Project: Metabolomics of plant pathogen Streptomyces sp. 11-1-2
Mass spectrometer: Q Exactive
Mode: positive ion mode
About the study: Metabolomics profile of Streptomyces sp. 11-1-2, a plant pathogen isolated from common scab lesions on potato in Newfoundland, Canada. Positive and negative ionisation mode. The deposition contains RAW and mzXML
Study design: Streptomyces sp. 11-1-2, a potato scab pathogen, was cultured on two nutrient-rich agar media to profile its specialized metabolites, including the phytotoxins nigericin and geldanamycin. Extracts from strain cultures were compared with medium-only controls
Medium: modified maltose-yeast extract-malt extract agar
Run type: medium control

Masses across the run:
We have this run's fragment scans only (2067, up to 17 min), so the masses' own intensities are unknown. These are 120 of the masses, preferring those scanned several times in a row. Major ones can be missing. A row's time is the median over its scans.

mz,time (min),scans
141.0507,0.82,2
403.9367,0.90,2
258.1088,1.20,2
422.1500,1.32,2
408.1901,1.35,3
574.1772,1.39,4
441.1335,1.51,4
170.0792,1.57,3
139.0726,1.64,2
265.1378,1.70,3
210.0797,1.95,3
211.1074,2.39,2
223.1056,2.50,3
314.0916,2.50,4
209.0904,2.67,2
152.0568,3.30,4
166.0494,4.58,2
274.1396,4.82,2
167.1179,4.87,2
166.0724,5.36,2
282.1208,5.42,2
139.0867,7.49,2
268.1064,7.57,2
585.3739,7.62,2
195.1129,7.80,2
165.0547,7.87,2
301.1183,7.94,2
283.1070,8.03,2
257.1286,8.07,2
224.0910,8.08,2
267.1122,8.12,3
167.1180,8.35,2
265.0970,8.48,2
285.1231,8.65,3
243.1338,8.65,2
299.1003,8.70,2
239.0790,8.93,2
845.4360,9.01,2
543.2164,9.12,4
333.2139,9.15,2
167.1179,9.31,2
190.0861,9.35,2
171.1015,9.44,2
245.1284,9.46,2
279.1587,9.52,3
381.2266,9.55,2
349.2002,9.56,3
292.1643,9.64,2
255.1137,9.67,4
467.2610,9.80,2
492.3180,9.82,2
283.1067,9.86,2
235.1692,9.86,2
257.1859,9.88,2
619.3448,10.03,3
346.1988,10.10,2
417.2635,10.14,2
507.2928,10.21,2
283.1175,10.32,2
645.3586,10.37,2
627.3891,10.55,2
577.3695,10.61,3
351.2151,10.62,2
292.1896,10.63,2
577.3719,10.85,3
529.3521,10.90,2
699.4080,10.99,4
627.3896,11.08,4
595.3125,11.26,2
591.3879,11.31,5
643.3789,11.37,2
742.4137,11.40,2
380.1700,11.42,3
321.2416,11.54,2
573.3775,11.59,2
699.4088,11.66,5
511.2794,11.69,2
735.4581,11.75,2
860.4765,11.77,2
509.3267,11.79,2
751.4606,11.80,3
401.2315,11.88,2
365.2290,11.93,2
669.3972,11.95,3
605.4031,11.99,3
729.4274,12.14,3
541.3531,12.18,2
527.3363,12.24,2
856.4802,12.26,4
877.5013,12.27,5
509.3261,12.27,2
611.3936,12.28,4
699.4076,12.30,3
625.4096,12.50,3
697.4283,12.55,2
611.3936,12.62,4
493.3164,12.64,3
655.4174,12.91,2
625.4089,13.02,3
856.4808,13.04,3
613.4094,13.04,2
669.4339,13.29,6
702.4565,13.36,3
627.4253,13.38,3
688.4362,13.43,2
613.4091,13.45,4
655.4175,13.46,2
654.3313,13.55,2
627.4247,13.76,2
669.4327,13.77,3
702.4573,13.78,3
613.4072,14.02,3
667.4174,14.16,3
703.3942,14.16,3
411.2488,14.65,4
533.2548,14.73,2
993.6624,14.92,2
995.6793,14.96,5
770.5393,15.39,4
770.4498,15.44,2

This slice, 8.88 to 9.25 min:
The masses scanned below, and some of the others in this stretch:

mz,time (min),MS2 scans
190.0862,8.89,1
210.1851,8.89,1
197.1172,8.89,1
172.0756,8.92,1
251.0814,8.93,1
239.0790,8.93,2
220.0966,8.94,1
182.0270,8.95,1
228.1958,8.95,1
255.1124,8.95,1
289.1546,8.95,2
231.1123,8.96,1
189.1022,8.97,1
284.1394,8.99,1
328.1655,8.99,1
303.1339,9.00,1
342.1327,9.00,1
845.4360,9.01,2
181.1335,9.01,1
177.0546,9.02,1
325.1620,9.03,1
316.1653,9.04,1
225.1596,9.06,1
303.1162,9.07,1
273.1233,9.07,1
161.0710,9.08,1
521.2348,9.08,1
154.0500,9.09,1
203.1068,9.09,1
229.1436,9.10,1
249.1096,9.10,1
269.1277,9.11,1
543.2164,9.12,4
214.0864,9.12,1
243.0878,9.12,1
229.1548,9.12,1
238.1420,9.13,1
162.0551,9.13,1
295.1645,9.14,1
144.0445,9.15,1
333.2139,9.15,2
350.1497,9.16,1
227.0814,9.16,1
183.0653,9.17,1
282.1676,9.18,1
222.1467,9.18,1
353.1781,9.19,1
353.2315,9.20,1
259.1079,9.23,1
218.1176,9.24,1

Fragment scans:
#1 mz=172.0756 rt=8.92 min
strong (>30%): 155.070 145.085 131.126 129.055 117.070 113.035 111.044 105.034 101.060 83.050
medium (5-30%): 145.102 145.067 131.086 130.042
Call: Tentative composition C11H10NO+. Another ion of the same compound would help confirm this. Much of the strong signal is not assigned to this ion.

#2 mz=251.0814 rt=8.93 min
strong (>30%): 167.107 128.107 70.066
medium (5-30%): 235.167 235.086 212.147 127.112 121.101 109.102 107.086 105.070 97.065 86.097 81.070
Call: Fragments with one fitting formula: 128.107 C7H14NO+, 121.101 C9H13+, 105.070 C8H9+, 97.065 C6H9O+, 86.097 C5H12N+, 81.070 C6H9+. Commonly read as 86.097 (leucine or isoleucine immonium), though other structures fit. No confident formula. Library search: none.

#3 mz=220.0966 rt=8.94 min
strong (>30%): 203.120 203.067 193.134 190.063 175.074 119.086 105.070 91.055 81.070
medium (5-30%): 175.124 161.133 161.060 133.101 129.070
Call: Tentative composition C12H14NO3+. Estimated probability 0.65.
Peak assignments: 81.070 C6H9+; 91.055 C7H7+; 105.070 C8H9+; 119.086 C9H11+; 129.070 C10H9+; 133.101 C10H13+; 161.060 C10H9O2+; 190.063 C11H10O3+•

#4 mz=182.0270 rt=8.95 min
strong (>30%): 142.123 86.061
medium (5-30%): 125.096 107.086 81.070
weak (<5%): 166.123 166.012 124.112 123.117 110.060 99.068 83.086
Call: No confident formula. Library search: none.

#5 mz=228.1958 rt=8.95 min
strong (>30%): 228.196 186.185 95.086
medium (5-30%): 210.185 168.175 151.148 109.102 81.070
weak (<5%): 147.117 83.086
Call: C13H26NO2+; most likely C13H25NO2 as [M+H]+. No structure assigned. Estimated probability 0.96.
Chance of each structure for C13H25NO2 [M+H]+: N-(9-methyl-8-oxodecyl)acetamide, CC(=O)NCCCCCCCC(=O)C(C)C (14%); N-(10-oxoundecyl)acetamide, CC(=O)CCCCCCCCCNC(C)=O (13%); CCCC(O)CC1CCCC(CC(C)=O)N1 (12%); N-(8-oxoundecyl)acetamide, CCCC(=O)CCCCCCCNC(C)=O (4%); other (57%)
Peak assignments: 81.070 C6H9+; 95.086 C7H11+; 109.102 C8H13+; 151.148 C11H19+; 168.175 C11H22N+; 186.185 C11H24NO+; 210.185 C13H24NO+; 228.196 C13H26NO2+ precursor

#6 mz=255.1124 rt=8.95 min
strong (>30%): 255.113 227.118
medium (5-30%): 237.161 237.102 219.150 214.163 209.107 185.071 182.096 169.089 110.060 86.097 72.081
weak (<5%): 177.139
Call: C15H15N2O2+; most likely C15H14N2O2 as [M+H]+. No structure assigned. Estimated probability 0.84.
Chance of each structure for C15H14N2O2 [M+H]+: 1-propan-2-yl-9H-pyrido[3,4-b]indole-3-carboxylic acid, CC(C)c1nc(C(=O)O)cc2c1[nH]c1ccccc12 (26%); 1-propyl-9H-pyrido[3,4-b]indole-3-carboxylic acid, CCCc1nc(C(=O)O)cc2c1[nH]c1ccccc12 (4%); other (70%)
Peak assignments: 110.060 C6H8NO+; 169.089 C12H11N+•; 182.096 C13H12N+; 185.071 C11H9N2O+; 209.107 C14H13N2+; 227.118 C14H15N2O+; 237.102 C15H13N2O+; 255.113 C15H15N2O2+ precursor

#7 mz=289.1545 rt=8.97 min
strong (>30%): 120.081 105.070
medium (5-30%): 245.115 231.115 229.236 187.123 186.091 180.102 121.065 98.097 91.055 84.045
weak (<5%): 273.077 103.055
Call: Tentative composition C16H21N2O3+. Estimated probability 0.63.
Peak assignments: 84.045 C4H6NO+; 91.055 C7H7+; 98.097 C6H12N+; 105.070 C8H9+; 120.081 C8H10N+; 121.065 C8H9O+; 180.102 C10H14NO2+; 186.091 C12H12NO+; 187.123 C12H15N2+

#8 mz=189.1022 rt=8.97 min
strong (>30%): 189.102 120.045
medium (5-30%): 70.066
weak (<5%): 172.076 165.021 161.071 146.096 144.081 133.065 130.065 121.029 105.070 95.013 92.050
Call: C11H13N2O+; most likely C11H12N2O as [M+H]+. No structure assigned. Estimated probability 0.90.
Chance of each structure for C11H12N2O [M+H]+: 1,2,3,9-tetrahydropyrrolo[2,1-b]quinazolin-9-ol, OC1c2ccccc2N=C2CCCN21 (47%); 2-propan-2-yl-3H-quinazolin-4-one, CC(C)c1nc2ccccc2c(=O)[nH]1 (6%); other (47%)
Peak assignments: 70.066 C4H8N+; 105.070 C8H9+; 120.045 C7H6NO+; 133.065 C9H9O+; 144.081 C10H10N+; 146.096 C10H12N+; 161.071 C9H9N2O+; 189.102 C11H13N2O+ precursor

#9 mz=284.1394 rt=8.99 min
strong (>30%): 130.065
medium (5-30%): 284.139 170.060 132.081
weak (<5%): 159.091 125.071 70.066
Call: Level 2: cyclo(L-Trp-L-Pro) | C16H17N3O2 | [M+H]+ | O=C1NC(Cc2c[nH]c3ccccc23)C(=O)N2CCCC12. Compound class: Organic acids and derivatives > Carboxylic acids and derivatives.
Peak assignments: 70.066 C4H8N+ pyrrolinium (proline/pyrrolidine immonium); 125.071 C6H9N2O+; 130.065 C9H8N+ indolylmethyl (quinolinium); 132.081 C9H10N+ (*Cc1c[nH]c2ccccc12); 159.091 C10H11N2+ tryptophan immonium; 170.060 C11H8NO+; 284.139 C16H18N3O2+ precursor

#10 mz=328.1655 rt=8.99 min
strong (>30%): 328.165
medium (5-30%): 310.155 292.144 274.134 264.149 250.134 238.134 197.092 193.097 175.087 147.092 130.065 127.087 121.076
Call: C18H22N3O3+; most likely C18H21N3O3 as [M+H]+. No structure assigned. Estimated probability 0.85.
Peak assignments: 121.076 C7H9N2+; 127.087 C6H11N2O+; 130.065 C9H8N+; 147.092 C9H11N2+; 175.087 C10H11N2O+; 193.097 C10H13N2O2+; 197.092 C9H13N2O3+; 238.134 C15H16N3+; 250.134 C16H16N3+; 264.149 C17H18N3+; 274.134 C18H16N3+; 292.144 C18H18N3O+; 310.155 C18H20N3O2+; 328.165 C18H22N3O3+ precursor

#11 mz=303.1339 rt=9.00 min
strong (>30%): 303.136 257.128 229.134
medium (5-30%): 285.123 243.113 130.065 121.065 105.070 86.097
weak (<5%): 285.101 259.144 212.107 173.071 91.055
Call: C16H19N2O4+; most likely C16H18N2O4 as [M+H]+. No structure assigned. Estimated probability 0.86.
Chance of each structure for C16H18N2O4 [M+H]+: C=CC1=C(C)C(=CC2=C(C)C(CCC(=O)O)C(=O)N2)NC1=O (10%); CCC1=C(C)C(=O)NC1=CC1=NC(=O)C(CCC(=O)O)=C1C (in silico) (7%); other (83%)
Peak assignments: 86.097 C5H12N+; 91.055 C7H7+; 105.070 C8H9+; 121.065 C8H9O+; 130.065 C9H8N+; 212.107 C14H14NO+; 229.134 C14H17N2O+; 243.113 C14H15N2O2+; 257.128 C15H17N2O2+; 285.123 C16H17N2O3+; 303.136 C16H19N2O4+ precursor

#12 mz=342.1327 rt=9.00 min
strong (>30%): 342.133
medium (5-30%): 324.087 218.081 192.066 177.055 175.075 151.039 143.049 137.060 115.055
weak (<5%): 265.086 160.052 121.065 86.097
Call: Reads as calcium adduct ion (CaC13H24N3O5+). Estimated probability 0.63.

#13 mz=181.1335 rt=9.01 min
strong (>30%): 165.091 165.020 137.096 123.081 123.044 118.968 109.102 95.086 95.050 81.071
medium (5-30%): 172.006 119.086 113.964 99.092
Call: Fragments with one fitting formula: 137.096 C9H13O+, 123.081 C8H11O+, 119.086 C9H11+, 109.102 C8H13+, 99.092 C5H11N2+, 95.086 C7H11+, 95.050 C6H7O+, 81.071 C6H9+. No confident formula. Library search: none.

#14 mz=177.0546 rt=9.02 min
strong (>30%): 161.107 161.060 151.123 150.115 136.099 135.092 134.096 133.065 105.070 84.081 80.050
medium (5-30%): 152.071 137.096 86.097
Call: Mass differences fit CO2 to 133.065. Fragments with one fitting formula: 105.070 C8H9+. No confident formula. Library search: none.

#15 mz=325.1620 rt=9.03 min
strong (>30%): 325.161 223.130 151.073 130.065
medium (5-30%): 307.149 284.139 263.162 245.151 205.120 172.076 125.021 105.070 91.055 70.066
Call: Fragments with one fitting formula: 130.065 C9H8N+, 105.070 C8H9+, 91.055 C7H7+. Commonly read as 130.065 (indole methylene), 91.055 (benzyl or tropylium), though other structures fit. No confident formula. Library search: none.

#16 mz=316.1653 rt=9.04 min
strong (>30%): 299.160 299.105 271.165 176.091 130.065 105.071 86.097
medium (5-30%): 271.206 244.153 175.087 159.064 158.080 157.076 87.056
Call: Fragments with one fitting formula: 157.076 C10H9N2+, 130.065 C9H8N+, 105.071 C8H9+, 87.056 C3H7N2O+, 86.097 C5H12N+. Commonly read as 130.065 (indole methylene), 86.097 (leucine or isoleucine immonium), though other structures fit. No confident formula. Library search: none.

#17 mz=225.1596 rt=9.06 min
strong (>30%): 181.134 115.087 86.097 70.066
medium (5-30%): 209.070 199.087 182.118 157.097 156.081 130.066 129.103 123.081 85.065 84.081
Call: Tentative composition C12H21N2O2+. The call may need more than this one scan. Estimated probability 0.62.
Peak assignments: 70.066 C4H8N+; 84.081 C5H10N+; 85.065 C5H9O+; 86.097 C5H12N+; 115.087 C5H11N2O+; 123.081 C8H11O+; 129.103 C6H13N2O+; 130.066 C9H8N+; 157.097 C7H13N2O2+; 181.134 C10H17N2O+; 182.118 C10H16NO2+

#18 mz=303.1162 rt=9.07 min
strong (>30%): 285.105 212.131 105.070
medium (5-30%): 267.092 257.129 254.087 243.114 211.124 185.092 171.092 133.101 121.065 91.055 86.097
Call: Fragments with one fitting formula: 171.092 C11H11N2+, 133.101 C10H13+, 121.065 C8H9O+, 105.070 C8H9+, 91.055 C7H7+, 86.097 C5H12N+. Commonly read as 86.097 (leucine or isoleucine immonium), though other structures fit. No confident formula. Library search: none.

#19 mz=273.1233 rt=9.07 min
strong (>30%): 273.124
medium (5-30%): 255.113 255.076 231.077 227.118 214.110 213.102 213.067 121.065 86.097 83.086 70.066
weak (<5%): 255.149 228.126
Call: Ion formula C15H17N2O3+; adduct and structure open. Estimated probability 0.99.
Peak assignments: 70.066 C4H8N+; 83.086 C6H11+; 86.097 C5H12N+; 121.065 C8H9O+; 213.067 C12H9N2O2+; 213.102 C13H13N2O+; 214.110 C13H14N2O+•; 227.118 C14H15N2O+; 228.126 C14H16N2O+•; 231.077 C12H11N2O3+; 255.113 C15H15N2O2+; 273.124 C15H17N2O3+ precursor

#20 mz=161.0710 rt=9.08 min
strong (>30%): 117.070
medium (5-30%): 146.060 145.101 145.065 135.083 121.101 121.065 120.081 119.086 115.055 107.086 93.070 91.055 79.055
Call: Tentative composition C9H9N2O+.

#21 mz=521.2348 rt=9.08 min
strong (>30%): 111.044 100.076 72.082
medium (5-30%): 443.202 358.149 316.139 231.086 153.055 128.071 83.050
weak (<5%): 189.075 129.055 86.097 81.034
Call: C22H37N2O12+; most likely C22H36N2O12 as [M+H]+. No structure assigned. Estimated probability 0.81. Class: Carboxylic acids and derivatives.
Peak assignments: 72.082 C4H10N+; 81.034 C5H5O+; 83.050 C5H7O+; 100.076 C5H10NO+; 111.044 C6H7O2+; 128.071 C6H10NO2+; 129.055 C6H9O3+; 153.055 C8H9O3+; 231.086 C10H15O6+; 316.139 C14H22NO7+; 358.149 C16H24NO8+; 443.202 C20H31N2O9+

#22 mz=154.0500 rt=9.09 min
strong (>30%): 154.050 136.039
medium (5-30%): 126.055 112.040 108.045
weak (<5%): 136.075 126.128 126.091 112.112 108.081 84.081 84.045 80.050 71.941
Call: C7H8NO3+; most likely C7H7NO3 as [M+H]+. No structure assigned. Estimated probability 0.95.
Chance of each structure for C7H7NO3 [M+H]+: 5-Aminosalicylic acid, Nc1ccc(O)c(C(=O)O)c1 (23%); 2-Amino-5-hydroxybenzoic acid, Nc1ccc(O)cc1C(=O)O (9%); 3-Hydroxyanthranilic acid, Nc1c(O)cccc1C(=O)O (5%); other (63%)
Peak assignments: 80.050 C5H6N+; 84.045 C4H6NO+; 108.045 C6H6NO+; 112.040 C5H6NO2+; 126.055 C6H8NO2+; 136.039 C7H6NO2+; 154.050 C7H8NO3+ precursor

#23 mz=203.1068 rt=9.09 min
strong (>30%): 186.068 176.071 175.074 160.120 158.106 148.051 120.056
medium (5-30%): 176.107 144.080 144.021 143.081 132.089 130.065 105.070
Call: Tentative composition C13H15O2+. The call may need more than this one scan.

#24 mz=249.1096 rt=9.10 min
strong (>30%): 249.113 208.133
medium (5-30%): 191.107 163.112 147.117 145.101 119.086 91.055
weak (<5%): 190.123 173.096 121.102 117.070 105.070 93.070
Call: Fragments with one fitting formula: 163.112 C11H15O+, 147.117 C11H15+, 119.086 C9H11+, 105.070 C8H9+, 91.055 C7H7+. No confident formula. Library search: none.

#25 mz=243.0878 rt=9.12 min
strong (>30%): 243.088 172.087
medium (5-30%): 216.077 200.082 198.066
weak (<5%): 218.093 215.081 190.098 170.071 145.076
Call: Neutral formula C12H10N4O2 ([M+H]+); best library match lumichrome, SMILES c1(C)cc2nc3nc(O)nc(O)c3nc2cc1C. Regioisomers cannot be ruled out by MS2. (Pteridines and derivatives).
Peak assignments: 145.076 C9H9N2+; 170.071 C10H8N3+; 172.087 C10H10N3+; 198.066 C11H8N3O+; 200.082 C11H10N3O+; 216.077 C11H10N3O2+; 243.088 C12H11N4O2+ precursor

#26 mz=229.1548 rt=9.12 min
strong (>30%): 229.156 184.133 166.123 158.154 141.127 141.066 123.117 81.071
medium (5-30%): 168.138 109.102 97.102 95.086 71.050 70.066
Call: Tentative composition C11H21N2O3+. Estimated probability 0.86.
Peak assignments: 70.066 C4H8N+; 71.050 C4H7O+; 81.071 C6H9+; 95.086 C7H11+; 97.102 C7H13+; 109.102 C8H13+; 123.117 C9H15+; 141.066 C6H9N2O2+; 141.127 C9H17O+; 158.154 C9H20NO+; 166.123 C10H16NO+; 168.138 C10H18NO+; 184.133 C10H18NO2+; 229.156 C11H21N2O3+ precursor

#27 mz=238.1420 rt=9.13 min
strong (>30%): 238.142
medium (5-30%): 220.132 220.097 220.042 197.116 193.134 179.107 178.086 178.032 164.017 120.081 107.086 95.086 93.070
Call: Mass differences fit H2O to 220.132. Fragments with one fitting formula: 95.086 C7H11+. No confident formula. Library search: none.

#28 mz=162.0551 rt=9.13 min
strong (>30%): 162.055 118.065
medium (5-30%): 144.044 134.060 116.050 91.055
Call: Level 2: Indole-3-carboxylic acid | C9H7NO2 | [M+H]+ | O=C(O)c1c[nH]c2ccccc12 Regioisomers cannot be ruled out by MS2. (Organoheterocyclic compounds / Indoles and derivatives).
Peak assignments: 91.055 C7H7+; 116.050 C8H6N+; 118.065 C8H8N+; 134.060 C8H8NO+; 144.044 C9H6NO+; 162.055 C9H8NO2+ precursor

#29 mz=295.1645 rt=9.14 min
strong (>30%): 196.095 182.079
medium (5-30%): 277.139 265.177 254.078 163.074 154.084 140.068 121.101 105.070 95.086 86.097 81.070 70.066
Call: Fragments with one fitting formula: 121.101 C9H13+, 105.070 C8H9+, 95.086 C7H11+, 86.097 C5H12N+, 81.070 C6H9+. No confident formula. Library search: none.

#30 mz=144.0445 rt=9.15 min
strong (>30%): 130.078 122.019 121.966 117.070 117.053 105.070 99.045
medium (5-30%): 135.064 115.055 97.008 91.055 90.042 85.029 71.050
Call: Tentative composition C9H6NO+. Another ion of the same compound would help confirm this. Much of the strong signal is not assigned to this ion.

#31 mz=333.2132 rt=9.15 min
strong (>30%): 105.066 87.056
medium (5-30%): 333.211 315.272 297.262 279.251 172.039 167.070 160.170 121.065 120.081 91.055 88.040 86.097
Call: Fragments with one fitting formula: 160.170 C9H22NO+, 121.065 C8H9O+, 120.081 C8H10N+, 105.066 C3H9N2O2+, 91.055 C7H7+, 88.040 C3H6NO2+, 87.056 C3H7N2O+, 86.097 C5H12N+. Commonly read as 120.081 (phenylalanine immonium), 86.097 (leucine or isoleucine immonium), though other structures fit. Formula candidates: C14H29N4O5+ 0.35. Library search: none.

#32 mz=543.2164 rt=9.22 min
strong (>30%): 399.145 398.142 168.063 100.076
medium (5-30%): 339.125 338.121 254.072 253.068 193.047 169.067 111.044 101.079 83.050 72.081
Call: Elutes with scan 21, and together they fit one molecule, C22H36N2O12, as [M+H]+ there and [M+Na]+ here. Without that clue: Fragments with one fitting formula: 111.044 C6H7O2+, 100.076 C5H10NO+, 83.050 C5H7O+. No confident formula. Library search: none.

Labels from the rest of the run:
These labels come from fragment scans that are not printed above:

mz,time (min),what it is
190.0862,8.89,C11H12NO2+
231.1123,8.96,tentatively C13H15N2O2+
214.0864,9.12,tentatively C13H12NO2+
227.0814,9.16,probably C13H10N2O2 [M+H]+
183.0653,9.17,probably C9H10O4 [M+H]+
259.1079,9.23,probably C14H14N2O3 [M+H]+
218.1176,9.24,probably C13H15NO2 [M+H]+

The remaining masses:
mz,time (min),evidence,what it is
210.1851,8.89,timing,probably [M+H-H2O]+ of the molecule that gives 228.1958 (C13H25NO2)
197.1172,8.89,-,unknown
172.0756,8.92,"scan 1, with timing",probably [M+H-NH3]+ of the molecule that gives 189.1022 (C11H12N2O)
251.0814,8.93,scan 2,unknown
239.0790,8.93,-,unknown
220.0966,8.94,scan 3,tentatively C12H14NO3+
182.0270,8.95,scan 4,unknown
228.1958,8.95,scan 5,probably C13H25NO2 [M+H]+
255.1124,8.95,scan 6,probably C15H14N2O2 [M+H]+
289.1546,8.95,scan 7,tentatively C16H21N2O3+
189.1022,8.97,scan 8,probably C11H12N2O [M+H]+
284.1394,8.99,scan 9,"putatively cyclo(L-Trp-L-Pro), C16H17N3O2 [M+H]+"
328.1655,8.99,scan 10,probably C18H21N3O3 [M+H]+
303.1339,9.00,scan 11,probably C16H18N2O4 [M+H]+
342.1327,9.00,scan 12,probably a calcium adduct ion
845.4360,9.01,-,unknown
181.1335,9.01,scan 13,unknown
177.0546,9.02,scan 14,unknown
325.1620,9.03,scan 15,unknown
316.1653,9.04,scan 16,unknown
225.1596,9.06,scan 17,tentatively C12H21N2O2+
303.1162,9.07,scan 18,unknown
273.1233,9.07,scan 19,C15H17N2O3+
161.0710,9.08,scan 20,tentatively C9H9N2O+
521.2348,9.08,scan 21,probably C22H36N2O12 [M+H]+
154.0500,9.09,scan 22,probably C7H7NO3 [M+H]+
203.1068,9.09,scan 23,tentatively C13H15O2+
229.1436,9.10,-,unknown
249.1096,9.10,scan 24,unknown
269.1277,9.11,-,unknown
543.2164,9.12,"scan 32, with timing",probably [M+Na]+ of the molecule that gives 521.2348 (C22H36N2O12)
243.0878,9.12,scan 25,"putatively lumichrome, C12H10N4O2 [M+H]+"
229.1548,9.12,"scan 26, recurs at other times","tentatively C11H21N2O3+ (perhaps background, or a peak's tail)"
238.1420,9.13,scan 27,unknown
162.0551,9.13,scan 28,"putatively Indole-3-carboxylic acid, C9H7NO2 [M+H]+"
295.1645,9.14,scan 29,unknown
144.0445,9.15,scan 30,tentatively C9H6NO+ (the spectrum may be mixed)
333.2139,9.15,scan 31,unknown
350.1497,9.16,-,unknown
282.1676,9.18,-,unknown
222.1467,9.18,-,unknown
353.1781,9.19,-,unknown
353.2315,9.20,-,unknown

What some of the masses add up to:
- At 8.95 min, 2 masses probably come from one molecule, C13H25NO2: 228.1958 [M+H]+ and 210.1851 [M+H-H2O]+.
- At 8.97 min, 2 masses probably come from one molecule, C11H12N2O: 189.1022 [M+H]+ and 172.0756 [M+H-NH3]+.
- At 9.08 min, 2 masses probably come from one molecule, C22H36N2O12: 521.2348 [M+H]+ and 543.2164 [M+Na]+.